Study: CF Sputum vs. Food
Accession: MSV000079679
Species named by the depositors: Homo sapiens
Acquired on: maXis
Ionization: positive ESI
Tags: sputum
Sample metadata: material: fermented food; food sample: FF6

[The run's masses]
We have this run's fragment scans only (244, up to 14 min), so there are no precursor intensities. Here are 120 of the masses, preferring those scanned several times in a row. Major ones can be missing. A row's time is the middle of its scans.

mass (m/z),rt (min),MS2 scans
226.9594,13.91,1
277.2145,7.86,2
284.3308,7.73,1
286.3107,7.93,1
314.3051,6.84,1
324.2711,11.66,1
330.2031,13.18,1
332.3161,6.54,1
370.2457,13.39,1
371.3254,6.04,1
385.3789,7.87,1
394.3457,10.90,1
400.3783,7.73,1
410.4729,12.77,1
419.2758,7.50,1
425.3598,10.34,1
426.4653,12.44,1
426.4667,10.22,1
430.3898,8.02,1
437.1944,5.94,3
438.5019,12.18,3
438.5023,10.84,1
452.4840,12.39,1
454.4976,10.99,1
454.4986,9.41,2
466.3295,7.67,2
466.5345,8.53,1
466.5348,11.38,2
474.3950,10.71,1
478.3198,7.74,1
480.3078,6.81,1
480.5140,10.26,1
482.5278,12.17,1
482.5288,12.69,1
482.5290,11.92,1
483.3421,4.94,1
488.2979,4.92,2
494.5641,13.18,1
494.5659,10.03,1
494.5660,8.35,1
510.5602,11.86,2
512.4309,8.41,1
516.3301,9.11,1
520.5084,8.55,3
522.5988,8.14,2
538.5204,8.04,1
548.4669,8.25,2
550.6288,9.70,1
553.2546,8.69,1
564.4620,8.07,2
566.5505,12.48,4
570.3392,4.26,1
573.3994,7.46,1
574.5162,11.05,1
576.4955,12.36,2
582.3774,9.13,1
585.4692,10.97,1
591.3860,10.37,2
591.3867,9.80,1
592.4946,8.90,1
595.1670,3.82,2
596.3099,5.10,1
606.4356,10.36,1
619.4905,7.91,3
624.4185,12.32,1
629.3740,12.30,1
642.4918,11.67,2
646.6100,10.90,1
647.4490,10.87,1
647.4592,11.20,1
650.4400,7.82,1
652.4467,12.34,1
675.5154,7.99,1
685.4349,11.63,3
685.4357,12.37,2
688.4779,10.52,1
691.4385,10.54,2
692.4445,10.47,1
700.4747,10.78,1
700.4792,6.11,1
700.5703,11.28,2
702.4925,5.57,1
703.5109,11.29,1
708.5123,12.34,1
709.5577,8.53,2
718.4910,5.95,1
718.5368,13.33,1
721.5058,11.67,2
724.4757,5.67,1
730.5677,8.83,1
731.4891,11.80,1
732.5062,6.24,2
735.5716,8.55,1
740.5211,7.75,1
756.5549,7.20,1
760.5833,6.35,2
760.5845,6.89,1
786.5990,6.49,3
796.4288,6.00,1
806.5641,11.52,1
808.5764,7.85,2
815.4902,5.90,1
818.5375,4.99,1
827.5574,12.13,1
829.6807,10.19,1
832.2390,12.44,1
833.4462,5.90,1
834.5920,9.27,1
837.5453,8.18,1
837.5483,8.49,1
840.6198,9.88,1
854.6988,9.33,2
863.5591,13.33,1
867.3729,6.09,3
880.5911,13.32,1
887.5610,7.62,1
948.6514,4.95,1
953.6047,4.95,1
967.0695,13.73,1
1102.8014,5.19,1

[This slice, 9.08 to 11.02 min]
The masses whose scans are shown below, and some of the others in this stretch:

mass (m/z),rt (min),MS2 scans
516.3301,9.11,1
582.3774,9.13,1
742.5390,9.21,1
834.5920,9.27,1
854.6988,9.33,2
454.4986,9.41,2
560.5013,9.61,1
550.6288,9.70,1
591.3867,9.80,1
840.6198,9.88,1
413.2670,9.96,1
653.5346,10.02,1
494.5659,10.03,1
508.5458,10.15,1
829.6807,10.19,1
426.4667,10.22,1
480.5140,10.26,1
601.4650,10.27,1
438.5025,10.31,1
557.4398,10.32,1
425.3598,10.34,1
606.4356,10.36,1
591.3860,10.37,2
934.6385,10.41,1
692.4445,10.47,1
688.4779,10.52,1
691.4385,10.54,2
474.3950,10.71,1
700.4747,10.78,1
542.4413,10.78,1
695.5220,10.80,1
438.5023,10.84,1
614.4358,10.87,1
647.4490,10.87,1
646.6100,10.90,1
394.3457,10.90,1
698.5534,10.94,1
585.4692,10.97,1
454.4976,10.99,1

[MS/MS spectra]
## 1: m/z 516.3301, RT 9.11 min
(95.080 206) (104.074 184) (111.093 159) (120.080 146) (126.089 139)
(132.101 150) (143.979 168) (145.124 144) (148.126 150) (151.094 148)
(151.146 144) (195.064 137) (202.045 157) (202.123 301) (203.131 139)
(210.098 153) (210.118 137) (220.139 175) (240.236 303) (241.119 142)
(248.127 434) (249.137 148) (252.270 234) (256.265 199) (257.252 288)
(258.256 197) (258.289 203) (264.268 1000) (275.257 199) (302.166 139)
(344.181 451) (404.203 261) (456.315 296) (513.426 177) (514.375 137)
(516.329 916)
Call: Low-mass fragments fit 120.080 C8H10N+.

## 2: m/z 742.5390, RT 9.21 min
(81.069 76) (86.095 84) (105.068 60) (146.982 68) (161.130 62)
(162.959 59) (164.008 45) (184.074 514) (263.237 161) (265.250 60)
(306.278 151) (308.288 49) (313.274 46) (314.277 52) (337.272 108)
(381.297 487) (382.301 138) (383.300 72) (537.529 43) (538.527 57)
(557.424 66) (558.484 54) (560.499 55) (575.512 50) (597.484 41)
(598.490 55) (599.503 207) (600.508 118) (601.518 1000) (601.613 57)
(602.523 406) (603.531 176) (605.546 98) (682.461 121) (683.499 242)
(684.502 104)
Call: The ion is C41H77NO8P+. Class: Glycerophospholipids.
Peaks: 683.499 C39H72O7P+; 682.461 C38H67O8P+•; 601.518 C39H69O4+; 599.503 C39H67O4+; 597.484 C32H70O7P+; 313.274 C19H37O3+; 263.237 C18H31O+; 184.074 C5H15NO4P+

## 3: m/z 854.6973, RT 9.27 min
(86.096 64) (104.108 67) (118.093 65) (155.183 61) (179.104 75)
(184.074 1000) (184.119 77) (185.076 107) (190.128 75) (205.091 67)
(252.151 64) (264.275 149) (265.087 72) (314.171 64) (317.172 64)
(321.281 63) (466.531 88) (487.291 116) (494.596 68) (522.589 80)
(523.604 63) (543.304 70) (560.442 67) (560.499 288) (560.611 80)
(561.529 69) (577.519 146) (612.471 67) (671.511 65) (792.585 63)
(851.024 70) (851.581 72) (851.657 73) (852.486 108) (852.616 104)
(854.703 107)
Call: Level 3: PC O-42:3 | C50H96NO7P | [M+H]+. Sum composition; the individual chains are not resolved.
Peaks: 854.703 C50H97NO7P+ (precursor); 577.519 C37H69O4+; 560.611 C39H78N+; 317.172 C12H30O7P+; 184.074 C5H15NO4P+; 104.108 C5H14NO+; 86.096 C5H12N+

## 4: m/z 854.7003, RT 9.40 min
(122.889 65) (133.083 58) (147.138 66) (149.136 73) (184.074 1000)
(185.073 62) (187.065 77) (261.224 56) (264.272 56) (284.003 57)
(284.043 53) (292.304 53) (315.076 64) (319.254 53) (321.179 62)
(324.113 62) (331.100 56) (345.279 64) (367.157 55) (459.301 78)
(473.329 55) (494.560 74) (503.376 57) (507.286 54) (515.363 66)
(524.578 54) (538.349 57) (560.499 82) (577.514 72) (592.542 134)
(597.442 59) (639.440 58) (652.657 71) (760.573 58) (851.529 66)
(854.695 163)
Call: Level 3: PC O-42:3 | C50H96NO7P | [M+H]+. Sum composition; the individual chains are not resolved.
Peaks: 854.695 C50H97NO7P+ (precursor); 592.542 C34H75NO4P+; 524.578 C35H74NO+; 459.301 C28H44O3P+; 345.279 C23H37O2+; 184.074 C5H15NO4P+; 147.138 C8H19O2+

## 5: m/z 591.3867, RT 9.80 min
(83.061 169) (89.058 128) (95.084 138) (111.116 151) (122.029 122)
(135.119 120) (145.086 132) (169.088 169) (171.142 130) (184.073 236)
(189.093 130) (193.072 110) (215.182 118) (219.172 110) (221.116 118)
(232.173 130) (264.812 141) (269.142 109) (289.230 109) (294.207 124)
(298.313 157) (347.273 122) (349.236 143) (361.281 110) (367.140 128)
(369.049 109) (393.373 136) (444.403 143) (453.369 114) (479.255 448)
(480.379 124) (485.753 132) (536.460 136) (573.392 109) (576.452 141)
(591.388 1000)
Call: Low-mass fragments fit 145.086 C7H13O3+, 111.116 C8H15+.

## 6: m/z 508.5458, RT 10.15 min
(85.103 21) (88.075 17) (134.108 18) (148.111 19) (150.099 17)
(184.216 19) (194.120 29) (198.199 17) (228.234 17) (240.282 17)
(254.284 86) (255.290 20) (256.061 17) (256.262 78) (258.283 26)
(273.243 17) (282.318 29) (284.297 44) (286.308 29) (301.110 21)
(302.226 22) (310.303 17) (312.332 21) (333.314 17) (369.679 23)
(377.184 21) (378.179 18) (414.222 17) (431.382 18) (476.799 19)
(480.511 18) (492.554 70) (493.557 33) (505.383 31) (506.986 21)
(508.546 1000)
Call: Best ion formula, uncertain: C34H70NO+.

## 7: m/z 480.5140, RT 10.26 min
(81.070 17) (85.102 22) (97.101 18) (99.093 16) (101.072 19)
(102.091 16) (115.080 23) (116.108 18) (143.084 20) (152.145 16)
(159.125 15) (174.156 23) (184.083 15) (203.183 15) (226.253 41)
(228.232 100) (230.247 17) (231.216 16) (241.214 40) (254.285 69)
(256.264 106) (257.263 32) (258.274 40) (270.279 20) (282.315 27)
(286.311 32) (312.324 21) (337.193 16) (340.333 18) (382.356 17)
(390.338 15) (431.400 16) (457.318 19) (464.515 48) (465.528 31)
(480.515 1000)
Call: Best ion formula, uncertain: C32H66NO+.

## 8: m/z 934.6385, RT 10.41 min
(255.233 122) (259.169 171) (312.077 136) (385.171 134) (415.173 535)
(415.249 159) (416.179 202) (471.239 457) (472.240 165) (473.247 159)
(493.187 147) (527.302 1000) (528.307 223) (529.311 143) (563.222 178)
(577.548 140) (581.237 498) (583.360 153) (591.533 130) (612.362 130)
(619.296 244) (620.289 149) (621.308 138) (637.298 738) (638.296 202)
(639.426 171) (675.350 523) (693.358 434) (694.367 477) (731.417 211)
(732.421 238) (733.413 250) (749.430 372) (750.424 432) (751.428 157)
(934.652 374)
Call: Best ion formula, uncertain: C56H88NO10+.

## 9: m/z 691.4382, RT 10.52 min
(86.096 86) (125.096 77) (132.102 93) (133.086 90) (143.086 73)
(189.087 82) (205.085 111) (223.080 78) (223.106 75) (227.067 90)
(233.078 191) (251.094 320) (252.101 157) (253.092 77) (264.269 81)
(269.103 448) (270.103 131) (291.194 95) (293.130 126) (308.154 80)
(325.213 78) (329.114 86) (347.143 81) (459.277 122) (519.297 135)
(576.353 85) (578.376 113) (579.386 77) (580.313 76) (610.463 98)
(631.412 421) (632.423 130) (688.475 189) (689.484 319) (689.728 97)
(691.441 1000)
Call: Low-mass fragments fit 143.086 C11H11+, 86.096 C5H12N+.

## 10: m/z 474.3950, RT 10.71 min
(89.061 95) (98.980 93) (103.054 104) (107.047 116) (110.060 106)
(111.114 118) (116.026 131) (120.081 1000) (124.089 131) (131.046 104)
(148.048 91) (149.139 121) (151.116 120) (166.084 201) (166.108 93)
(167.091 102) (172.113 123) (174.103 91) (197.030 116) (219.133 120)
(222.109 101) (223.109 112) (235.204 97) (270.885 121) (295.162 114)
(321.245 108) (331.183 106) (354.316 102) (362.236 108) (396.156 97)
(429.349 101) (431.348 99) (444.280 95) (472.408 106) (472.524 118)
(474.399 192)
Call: Ion C30H52NO3+, likely [M+H]+ of C30H51NO3; structure open.

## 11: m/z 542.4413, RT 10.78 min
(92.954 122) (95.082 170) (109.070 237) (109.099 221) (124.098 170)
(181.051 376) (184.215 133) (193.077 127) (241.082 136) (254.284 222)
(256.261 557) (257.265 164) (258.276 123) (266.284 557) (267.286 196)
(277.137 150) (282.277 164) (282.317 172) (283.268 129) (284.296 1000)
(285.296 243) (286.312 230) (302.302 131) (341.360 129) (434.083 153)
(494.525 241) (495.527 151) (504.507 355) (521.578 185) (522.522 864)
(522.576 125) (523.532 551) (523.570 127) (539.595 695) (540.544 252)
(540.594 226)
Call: Best ion formula, uncertain: C31H60NO6+. Some main peaks are unassigned, so the spectrum may be mixed.

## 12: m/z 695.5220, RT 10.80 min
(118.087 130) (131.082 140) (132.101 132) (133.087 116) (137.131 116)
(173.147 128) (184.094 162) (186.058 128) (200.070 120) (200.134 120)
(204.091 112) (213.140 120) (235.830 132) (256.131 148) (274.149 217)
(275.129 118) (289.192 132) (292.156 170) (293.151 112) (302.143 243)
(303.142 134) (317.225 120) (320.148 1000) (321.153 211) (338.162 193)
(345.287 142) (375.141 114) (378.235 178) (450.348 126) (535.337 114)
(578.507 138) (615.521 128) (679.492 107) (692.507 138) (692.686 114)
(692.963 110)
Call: Low-mass fragments fit 133.087 C6H13O3+, 118.087 C5H12NO2+.

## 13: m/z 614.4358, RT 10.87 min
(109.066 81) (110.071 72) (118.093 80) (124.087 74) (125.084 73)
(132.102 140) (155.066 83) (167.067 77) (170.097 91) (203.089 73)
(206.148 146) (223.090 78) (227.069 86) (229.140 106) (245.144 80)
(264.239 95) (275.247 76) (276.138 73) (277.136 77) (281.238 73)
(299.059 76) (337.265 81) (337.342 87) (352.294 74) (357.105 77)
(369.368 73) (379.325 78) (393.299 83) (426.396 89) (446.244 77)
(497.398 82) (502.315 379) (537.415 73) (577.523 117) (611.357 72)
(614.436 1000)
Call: Low-mass fragments fit 170.097 C12H12N+, 132.102 C6H14NO2+, 124.087 C6H10N3+, 109.066 C7H9O+.

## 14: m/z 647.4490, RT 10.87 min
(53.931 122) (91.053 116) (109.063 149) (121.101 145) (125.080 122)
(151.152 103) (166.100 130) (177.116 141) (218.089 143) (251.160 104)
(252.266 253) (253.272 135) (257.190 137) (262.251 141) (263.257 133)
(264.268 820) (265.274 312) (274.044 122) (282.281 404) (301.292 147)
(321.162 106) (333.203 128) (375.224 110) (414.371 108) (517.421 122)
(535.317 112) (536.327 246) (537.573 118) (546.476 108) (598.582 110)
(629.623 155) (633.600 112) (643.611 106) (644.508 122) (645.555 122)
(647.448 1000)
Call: Low-mass fragments fit 121.101 C9H13+.

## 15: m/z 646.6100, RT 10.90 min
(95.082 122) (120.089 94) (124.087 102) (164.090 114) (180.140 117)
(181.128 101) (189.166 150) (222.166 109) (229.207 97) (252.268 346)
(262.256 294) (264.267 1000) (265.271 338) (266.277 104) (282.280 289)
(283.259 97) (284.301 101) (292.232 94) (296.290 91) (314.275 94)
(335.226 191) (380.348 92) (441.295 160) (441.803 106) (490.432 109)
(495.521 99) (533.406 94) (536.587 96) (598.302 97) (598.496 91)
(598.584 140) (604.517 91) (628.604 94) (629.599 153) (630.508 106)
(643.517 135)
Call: Lipid: Cer 18:1;O2/24:2 (C42H79NO3, [M+H]+). Double-bond positions are not determined.
Peaks: 628.604 C42H78NO2+; 282.280 C18H36NO+; 252.268 C17H34N+

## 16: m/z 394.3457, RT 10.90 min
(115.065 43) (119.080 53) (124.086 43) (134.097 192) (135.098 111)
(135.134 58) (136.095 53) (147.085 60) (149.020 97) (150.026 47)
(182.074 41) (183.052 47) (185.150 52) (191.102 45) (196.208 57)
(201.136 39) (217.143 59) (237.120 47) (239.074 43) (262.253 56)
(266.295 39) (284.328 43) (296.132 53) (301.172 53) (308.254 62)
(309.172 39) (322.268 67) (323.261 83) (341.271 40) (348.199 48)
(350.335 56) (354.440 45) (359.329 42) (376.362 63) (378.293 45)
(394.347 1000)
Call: Best ion formula, uncertain: C28H44N+. This scan alone may not settle the call.

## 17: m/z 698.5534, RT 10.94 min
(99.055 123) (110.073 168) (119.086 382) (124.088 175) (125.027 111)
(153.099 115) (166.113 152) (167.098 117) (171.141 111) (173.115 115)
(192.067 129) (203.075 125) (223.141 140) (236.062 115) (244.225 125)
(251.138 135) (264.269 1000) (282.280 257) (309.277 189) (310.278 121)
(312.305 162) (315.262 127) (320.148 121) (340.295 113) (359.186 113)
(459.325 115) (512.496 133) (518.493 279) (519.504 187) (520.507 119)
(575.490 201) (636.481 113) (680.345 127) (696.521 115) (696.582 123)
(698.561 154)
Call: Fragments are those of a hexosylceramide. Mass fits HexCer 18:1;O2/16:1, C40H75NO8, as [M+H]+. Double-bond positions are not determined.
Peaks: 698.561 C40H76NO8+ (precursor); 636.481 C37H66NO7+; 575.490 C33H67O7+; 520.507 C34H66NO2+; 518.493 C34H64NO2+; 512.496 C36H64O+•; 359.186 C21H27O5+; 320.148 C17H22NO5+; 282.280 C18H36NO+; 264.269 C18H34N+; 119.086 C9H11+

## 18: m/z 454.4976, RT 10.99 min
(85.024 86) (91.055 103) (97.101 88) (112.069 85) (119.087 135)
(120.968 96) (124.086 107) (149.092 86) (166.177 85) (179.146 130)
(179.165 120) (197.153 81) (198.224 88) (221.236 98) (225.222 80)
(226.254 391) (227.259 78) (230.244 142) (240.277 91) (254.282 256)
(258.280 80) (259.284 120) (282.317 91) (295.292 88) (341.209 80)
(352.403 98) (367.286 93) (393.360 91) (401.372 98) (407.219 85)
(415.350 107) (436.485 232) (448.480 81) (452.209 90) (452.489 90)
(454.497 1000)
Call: Best ion formula, uncertain: C30H64NO+.

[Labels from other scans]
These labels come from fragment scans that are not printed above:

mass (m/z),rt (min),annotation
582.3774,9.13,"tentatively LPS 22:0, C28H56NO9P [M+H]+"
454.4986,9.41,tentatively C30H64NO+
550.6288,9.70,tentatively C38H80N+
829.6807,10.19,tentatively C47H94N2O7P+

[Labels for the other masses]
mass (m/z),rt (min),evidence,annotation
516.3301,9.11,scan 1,unassigned
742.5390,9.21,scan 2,C41H77NO8P+
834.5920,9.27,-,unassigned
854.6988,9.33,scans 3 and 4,"PC O-42:3, C50H96NO7P [M+H]+"
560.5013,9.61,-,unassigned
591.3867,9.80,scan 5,unassigned
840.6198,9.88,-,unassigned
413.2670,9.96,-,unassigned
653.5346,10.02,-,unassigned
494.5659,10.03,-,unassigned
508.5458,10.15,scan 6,tentatively C34H70NO+
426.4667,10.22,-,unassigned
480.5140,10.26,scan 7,tentatively C32H66NO+
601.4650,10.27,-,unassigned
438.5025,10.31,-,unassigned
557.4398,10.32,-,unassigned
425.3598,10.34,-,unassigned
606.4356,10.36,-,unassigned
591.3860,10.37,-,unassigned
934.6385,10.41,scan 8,tentatively C56H88NO10+
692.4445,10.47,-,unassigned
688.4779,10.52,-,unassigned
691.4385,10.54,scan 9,unassigned
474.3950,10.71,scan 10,probably C30H51NO3 [M+H]+
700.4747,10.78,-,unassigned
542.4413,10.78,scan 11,tentatively C31H60NO6+ (the spectrum may be mixed)
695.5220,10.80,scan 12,unassigned
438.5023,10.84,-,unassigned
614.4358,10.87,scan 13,unassigned
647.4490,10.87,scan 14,unassigned
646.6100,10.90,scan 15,"Cer 18:1;O2/24:2, C42H79NO3 [M+H]+"
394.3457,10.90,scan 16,tentatively C28H44N+
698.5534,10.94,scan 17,"HexCer 18:1;O2/16:1, C40H75NO8 [M+H]+"
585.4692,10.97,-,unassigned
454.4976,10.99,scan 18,tentatively C30H64NO+